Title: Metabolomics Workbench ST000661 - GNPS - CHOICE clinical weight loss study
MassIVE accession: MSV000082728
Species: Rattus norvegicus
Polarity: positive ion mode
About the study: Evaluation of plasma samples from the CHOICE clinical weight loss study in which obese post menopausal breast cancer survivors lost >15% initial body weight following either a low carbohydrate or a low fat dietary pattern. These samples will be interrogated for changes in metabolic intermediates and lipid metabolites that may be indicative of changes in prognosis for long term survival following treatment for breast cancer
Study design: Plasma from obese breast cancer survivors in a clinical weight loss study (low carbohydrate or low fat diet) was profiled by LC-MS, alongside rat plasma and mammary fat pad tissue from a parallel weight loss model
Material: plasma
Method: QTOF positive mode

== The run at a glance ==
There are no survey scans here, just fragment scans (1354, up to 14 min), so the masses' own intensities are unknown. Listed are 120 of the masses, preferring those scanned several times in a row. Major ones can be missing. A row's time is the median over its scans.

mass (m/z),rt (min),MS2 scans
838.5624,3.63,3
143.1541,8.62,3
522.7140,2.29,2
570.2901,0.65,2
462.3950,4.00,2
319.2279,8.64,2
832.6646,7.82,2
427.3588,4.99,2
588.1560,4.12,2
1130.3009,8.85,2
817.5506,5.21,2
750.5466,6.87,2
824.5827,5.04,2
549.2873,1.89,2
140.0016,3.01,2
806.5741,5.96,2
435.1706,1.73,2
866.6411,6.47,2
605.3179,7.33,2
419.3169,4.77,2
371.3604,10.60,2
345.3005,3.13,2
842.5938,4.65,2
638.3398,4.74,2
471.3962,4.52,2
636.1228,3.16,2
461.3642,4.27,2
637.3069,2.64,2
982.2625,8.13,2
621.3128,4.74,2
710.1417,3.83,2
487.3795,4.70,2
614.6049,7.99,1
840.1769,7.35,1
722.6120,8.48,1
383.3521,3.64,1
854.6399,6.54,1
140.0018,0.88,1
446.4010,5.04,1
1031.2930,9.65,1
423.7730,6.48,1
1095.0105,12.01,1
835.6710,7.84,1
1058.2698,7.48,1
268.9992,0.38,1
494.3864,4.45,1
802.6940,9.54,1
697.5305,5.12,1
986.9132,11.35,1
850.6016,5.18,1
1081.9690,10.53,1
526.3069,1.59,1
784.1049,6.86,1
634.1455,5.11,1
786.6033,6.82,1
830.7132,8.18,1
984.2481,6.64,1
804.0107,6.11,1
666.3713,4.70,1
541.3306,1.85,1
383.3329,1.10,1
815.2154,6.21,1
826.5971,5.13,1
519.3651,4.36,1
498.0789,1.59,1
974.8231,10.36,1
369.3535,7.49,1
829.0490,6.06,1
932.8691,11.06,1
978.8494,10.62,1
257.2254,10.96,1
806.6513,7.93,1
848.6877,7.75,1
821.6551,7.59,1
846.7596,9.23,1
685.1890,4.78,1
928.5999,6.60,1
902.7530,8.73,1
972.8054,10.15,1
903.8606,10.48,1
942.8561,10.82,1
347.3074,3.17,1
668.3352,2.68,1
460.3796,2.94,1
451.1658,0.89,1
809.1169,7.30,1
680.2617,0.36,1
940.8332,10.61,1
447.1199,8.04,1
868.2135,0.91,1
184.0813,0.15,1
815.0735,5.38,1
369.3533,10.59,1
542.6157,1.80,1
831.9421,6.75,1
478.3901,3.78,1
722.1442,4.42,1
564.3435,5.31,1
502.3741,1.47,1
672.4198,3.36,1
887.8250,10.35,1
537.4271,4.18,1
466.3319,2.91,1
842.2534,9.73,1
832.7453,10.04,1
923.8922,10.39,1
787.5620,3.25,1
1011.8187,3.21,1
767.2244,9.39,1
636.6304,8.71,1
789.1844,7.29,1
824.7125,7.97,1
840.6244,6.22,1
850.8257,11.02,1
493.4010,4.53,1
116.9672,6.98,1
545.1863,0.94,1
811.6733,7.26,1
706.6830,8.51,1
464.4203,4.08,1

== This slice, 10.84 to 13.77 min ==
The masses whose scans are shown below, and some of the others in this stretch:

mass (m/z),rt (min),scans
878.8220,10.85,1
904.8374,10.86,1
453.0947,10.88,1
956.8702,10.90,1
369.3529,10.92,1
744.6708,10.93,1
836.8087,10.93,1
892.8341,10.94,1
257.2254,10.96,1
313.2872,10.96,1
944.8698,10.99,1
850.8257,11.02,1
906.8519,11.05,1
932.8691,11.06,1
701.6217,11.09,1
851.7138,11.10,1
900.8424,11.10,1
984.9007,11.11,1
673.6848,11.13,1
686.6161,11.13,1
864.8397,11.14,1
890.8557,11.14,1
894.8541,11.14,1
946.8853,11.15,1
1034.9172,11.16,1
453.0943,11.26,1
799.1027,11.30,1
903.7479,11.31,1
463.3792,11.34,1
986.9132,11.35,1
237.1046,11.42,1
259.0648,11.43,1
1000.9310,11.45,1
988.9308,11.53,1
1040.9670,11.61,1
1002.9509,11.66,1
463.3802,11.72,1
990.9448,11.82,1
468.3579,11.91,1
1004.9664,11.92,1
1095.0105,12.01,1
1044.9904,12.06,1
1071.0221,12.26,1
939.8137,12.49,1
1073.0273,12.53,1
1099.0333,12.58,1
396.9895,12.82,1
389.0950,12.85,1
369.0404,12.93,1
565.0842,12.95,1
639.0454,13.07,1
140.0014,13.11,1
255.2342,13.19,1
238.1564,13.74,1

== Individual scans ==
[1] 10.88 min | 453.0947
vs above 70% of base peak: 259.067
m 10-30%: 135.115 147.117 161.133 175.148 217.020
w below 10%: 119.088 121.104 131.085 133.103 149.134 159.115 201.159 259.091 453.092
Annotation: By mass alone: 161.133 C12H17+, 147.117 C11H15+. No confident formula. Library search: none.

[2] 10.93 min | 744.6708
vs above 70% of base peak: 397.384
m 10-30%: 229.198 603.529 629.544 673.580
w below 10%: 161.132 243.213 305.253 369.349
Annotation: Tentatively CCC=CCC=CCC=CCC=CCC=CCCCCCC(=O)OC1CCC2(C)C(=CCC3C2CCC2(C)C(C(C)CCC(CC)C(C)C)CCC32)C1 or a related isomer (C51H82O2, [M+NH4]+). Estimated probability 0.53.
Fragment ions:
243.213 C18H27+
397.384 C29H49+
673.580 C46H75NO2+•

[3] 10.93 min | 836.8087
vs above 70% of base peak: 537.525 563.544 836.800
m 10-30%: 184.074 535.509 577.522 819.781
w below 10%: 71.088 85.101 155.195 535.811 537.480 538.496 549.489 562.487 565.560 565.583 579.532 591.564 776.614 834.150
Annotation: Losses from the precursor: NH3 to 819.781. No confident formula. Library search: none. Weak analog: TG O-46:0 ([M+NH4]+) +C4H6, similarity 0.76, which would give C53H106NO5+.

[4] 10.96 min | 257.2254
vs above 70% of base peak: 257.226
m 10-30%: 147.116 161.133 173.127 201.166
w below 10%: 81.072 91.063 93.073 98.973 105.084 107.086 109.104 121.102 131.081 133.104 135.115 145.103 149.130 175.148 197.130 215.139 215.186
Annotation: By mass alone: 161.133 C12H17+, 121.102 C9H13+, 107.086 C8H11+. No confident formula. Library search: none.

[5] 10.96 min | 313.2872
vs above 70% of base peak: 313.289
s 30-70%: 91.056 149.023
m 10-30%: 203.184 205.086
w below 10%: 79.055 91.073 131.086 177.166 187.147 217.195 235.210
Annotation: By mass alone: 131.086 C10H11+, 79.055 C6H7+. No confident formula. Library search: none.

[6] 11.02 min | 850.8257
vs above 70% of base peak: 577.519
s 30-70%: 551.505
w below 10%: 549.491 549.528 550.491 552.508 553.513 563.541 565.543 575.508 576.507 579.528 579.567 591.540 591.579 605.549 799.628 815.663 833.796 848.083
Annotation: Best ion formula, uncertain: C54H108NO5+.

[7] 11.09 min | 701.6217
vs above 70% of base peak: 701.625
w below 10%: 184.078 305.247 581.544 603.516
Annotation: A weak lead: CE 20:1, C47H82O2, [M+Na]+. Another ion of the same compound would help confirm this. Estimated probability 0.65.
Fragment ions:
603.516 C40H68NaO2+ (loss of C7H14)
701.625 C47H82NaO2+ (precursor)

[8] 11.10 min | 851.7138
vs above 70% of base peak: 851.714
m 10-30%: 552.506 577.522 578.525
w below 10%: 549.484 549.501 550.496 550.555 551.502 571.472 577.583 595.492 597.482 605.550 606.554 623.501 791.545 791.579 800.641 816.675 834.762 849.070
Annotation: Best ion formula, uncertain: C53H96NaO6+.
Fragment ions:
623.501 C39H68NaO4+
851.714 C53H96NaO6+ (precursor)

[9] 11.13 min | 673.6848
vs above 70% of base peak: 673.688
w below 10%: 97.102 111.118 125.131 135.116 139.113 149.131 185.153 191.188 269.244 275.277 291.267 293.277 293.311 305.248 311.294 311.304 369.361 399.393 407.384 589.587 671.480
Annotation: By mass alone: 111.118 C8H15+, 97.102 C7H13+. No confident formula. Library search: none.

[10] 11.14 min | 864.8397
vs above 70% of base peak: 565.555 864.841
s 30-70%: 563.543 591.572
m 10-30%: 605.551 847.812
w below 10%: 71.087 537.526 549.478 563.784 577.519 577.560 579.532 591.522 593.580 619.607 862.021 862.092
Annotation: Best ion formula, uncertain: C55H110NO5+.
Fragment ions:
537.526 C35H69O3+
563.543 C37H71O3+
565.555 C37H73O3+
591.572 C39H75O3+
847.812 C55H107O5+ (loss of NH3)
864.841 C55H110NO5+ (precursor)

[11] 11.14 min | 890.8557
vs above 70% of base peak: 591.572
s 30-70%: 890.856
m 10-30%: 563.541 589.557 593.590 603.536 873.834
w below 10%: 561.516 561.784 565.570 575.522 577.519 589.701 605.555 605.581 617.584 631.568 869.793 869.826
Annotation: Best ion formula, uncertain: C57H112NO5+.
Fragment ions:
563.541 C37H71O3+
589.557 C39H73O3+
591.572 C39H75O3+
593.590 C39H77O3+
873.834 C57H109O5+ (loss of NH3)
890.856 C57H112NO5+ (precursor)

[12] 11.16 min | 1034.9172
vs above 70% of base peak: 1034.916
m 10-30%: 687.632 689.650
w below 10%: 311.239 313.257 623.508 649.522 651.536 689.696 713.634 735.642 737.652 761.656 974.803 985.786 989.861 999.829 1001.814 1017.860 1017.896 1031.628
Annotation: Composition C67H120NO6+; not identified further. Estimated probability 0.91.
Fragment ions:
311.239 C22H31O+
623.508 C41H67O4+
649.522 C43H69O4+
651.536 C43H71O4+
687.632 C45H83O4+
989.861 C65H113O6+ (loss of C2H7N)
1034.916 C67H120NO6+ (precursor)

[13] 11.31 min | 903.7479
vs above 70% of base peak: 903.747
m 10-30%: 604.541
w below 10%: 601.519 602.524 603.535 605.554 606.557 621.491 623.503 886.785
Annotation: Best ion formula, uncertain: C57H100NaO6+.

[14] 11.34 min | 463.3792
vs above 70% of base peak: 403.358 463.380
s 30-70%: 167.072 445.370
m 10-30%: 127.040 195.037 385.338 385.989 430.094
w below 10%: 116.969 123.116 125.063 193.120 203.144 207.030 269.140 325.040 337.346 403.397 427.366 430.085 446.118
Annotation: Best ion formula, uncertain: C29H51O4+. Estimated probability 0.57.
Fragment ions:
123.116 C9H15+
127.040 C6H7O3+
337.346 C23H45O+
403.358 C27H47O2+ (loss of C2H4O2)
445.370 C29H49O3+ (loss of H2O)
463.380 C29H51O4+ (precursor)
Chance of each structure for C29H50O4 [M+H]+:
11% CC(=O)C12OC(C)(CCCC(C)CCCC(C)CCCC(C)C)CCC1(O)C(=O)C(C)=C2C
9% Alpha-Tocospiro A, CC(=O)C1(O)C(C)=C(C)C(=O)C12CCC(C)(CCCC(C)CCCC(C)CCCC(C)C)O2
4% CC(C)CCCC(C)C1CCC2C3C4OC(C)C5(CCC(O)CC5(O)C4(C)O)C3CCC12C
76% none of these

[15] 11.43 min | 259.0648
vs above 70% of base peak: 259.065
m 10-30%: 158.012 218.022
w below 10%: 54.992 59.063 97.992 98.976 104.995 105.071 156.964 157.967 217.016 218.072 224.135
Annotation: Likely iron adduct ion: FeC13H17NO+. Estimated probability 0.67.

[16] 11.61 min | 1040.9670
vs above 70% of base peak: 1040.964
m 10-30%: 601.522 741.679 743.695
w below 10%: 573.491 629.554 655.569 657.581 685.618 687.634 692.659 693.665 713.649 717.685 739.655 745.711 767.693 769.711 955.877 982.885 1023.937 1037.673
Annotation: Best ion formula, uncertain: C67H126NO6+.
Fragment ions:
573.491 C37H65O4+
601.522 C39H69O4+
629.554 C41H73O4+
655.569 C43H75O4+
657.581 C43H77O4+
685.618 C45H81O4+
687.634 C45H83O4+
692.659 C44H86NO4+
713.649 C47H85O4+
741.679 C49H89O4+
743.695 C49H91O4+
745.711 C49H93O4+
767.693 C51H91O4+
769.711 C51H93O4+
955.877 C62H115O6+ (loss of C5H11N)
982.885 C63H116NO6+ (loss of C4H10)
1023.937 C67H123O6+ (loss of NH3)
1040.964 C67H126NO6+ (precursor)

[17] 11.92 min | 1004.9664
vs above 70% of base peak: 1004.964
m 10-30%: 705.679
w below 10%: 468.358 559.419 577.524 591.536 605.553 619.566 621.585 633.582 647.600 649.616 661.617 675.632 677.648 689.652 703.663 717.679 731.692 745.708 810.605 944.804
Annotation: triacylglycerol; TG 61:1; C64H122O6; [M+NH4]+.
Fragment ions:
577.524 C37H69O4+
591.536 C38H71O4+
605.553 C39H73O4+
619.566 C40H75O4+
621.585 C40H77O4+
633.582 C41H77O4+
647.600 C42H79O4+
649.616 C42H81O4+
661.617 C43H81O4+
675.632 C44H83O4+
677.648 C44H85O4+
703.663 C46H87O4+
705.679 C46H89O4+
717.679 C47H89O4+
731.692 C48H91O4+
745.708 C49H93O4+
1004.964 C64H126NO6+ (precursor)

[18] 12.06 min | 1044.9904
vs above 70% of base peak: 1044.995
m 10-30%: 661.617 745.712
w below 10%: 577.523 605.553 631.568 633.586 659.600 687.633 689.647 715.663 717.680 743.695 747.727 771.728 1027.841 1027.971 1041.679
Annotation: Best ion formula, uncertain: C67H130NO6+.
Fragment ions:
577.523 C37H69O4+
605.553 C39H73O4+
631.568 C41H75O4+
633.586 C41H77O4+
659.600 C43H79O4+
661.617 C43H81O4+
687.633 C45H83O4+
689.647 C45H85O4+
715.663 C47H87O4+
717.680 C47H89O4+
743.695 C49H91O4+
745.712 C49H93O4+
747.727 C49H95O4+
771.728 C51H95O4+
1027.971 C67H127O6+ (loss of NH3)
1044.995 C67H130NO6+ (precursor)

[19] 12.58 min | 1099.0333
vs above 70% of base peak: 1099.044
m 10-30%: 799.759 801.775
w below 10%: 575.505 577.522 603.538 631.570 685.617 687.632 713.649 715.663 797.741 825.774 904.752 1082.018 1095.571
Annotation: Ion C71H136NO6+, likely [M+NH4]+ of C71H132O6; structure open. Estimated probability 0.95.
Fragment ions:
631.570 C41H75O4+
685.617 C45H81O4+
687.632 C45H83O4+
713.649 C47H85O4+
715.663 C47H87O4+
797.741 C53H97O4+
799.759 C53H99O4+
801.775 C53H101O4+
825.774 C55H101O4+
1082.018 C71H133O6+ (loss of NH3)
1099.044 C71H136NO6+ (precursor)

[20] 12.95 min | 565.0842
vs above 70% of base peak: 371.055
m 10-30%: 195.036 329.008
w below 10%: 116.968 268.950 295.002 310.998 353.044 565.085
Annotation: Candidate ion formulas, none certain: C27H22N2O8PS+, score 0.10. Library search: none.

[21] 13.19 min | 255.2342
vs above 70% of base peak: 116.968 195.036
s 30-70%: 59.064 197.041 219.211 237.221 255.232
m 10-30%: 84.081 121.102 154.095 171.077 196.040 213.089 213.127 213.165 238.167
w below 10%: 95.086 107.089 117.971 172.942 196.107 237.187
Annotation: By mass alone: 95.086 C7H11+. No confident formula. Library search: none.

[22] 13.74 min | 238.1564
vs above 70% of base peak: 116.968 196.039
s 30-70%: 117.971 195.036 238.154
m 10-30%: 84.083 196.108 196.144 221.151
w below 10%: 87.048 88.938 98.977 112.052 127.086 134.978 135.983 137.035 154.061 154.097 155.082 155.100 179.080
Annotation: Losses from the precursor: C2H2O to 196.144, C3H6 to 196.108. No confident formula. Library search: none.

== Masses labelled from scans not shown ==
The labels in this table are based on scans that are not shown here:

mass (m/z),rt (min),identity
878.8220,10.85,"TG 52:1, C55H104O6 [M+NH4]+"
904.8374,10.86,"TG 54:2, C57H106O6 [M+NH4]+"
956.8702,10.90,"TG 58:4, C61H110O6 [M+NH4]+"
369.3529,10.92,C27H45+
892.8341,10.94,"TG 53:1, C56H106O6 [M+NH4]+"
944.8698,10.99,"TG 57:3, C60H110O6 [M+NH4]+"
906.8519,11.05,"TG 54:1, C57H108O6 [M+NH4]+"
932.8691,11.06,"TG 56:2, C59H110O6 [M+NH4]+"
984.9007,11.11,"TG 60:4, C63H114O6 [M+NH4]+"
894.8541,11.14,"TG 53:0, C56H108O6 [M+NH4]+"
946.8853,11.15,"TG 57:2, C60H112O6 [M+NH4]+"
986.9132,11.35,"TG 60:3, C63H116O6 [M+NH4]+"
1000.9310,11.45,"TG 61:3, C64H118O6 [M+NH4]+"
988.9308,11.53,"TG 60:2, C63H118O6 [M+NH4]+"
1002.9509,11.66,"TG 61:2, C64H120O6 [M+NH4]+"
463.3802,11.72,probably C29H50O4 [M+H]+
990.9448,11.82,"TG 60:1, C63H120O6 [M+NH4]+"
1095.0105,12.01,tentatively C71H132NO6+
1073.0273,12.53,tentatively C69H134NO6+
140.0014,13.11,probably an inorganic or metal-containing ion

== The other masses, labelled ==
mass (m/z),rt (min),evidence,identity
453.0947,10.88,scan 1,unknown
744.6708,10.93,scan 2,"tentatively CCC=CCC=CCC=CCC=CCC=CCCCCCC(=O)OC1CCC2(C)C(=CCC3C2CCC2(C)C(C(C)CCC(CC)C(C)C)CCC32)C1 or an isomer, C51H82O2 [M+NH4]+"
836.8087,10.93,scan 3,unknown
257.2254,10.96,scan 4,unknown
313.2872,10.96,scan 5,unknown
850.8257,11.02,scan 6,tentatively C54H108NO5+
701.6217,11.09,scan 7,"tentatively CE 20:1, C47H82O2 [M+Na]+"
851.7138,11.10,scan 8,tentatively C53H96NaO6+
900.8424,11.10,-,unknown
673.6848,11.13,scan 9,unknown
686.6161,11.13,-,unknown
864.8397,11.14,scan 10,tentatively C55H110NO5+
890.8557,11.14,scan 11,tentatively C57H112NO5+
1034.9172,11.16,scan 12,C67H120NO6+
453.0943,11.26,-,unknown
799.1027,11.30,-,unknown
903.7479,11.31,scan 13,tentatively C57H100NaO6+
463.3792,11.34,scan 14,tentatively C29H51O4+
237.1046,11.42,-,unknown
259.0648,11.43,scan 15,probably an iron adduct ion
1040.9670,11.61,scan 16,tentatively C67H126NO6+
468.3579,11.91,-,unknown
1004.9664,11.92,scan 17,"TG 61:1, C64H122O6 [M+NH4]+"
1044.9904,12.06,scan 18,tentatively C67H130NO6+
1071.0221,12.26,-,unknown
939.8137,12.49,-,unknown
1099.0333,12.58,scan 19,probably C71H132O6 [M+NH4]+
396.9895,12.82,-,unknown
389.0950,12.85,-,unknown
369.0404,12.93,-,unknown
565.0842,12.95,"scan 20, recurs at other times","unknown (perhaps background, or a peak's tail)"
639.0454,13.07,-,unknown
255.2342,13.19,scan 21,unknown
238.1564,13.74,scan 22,unknown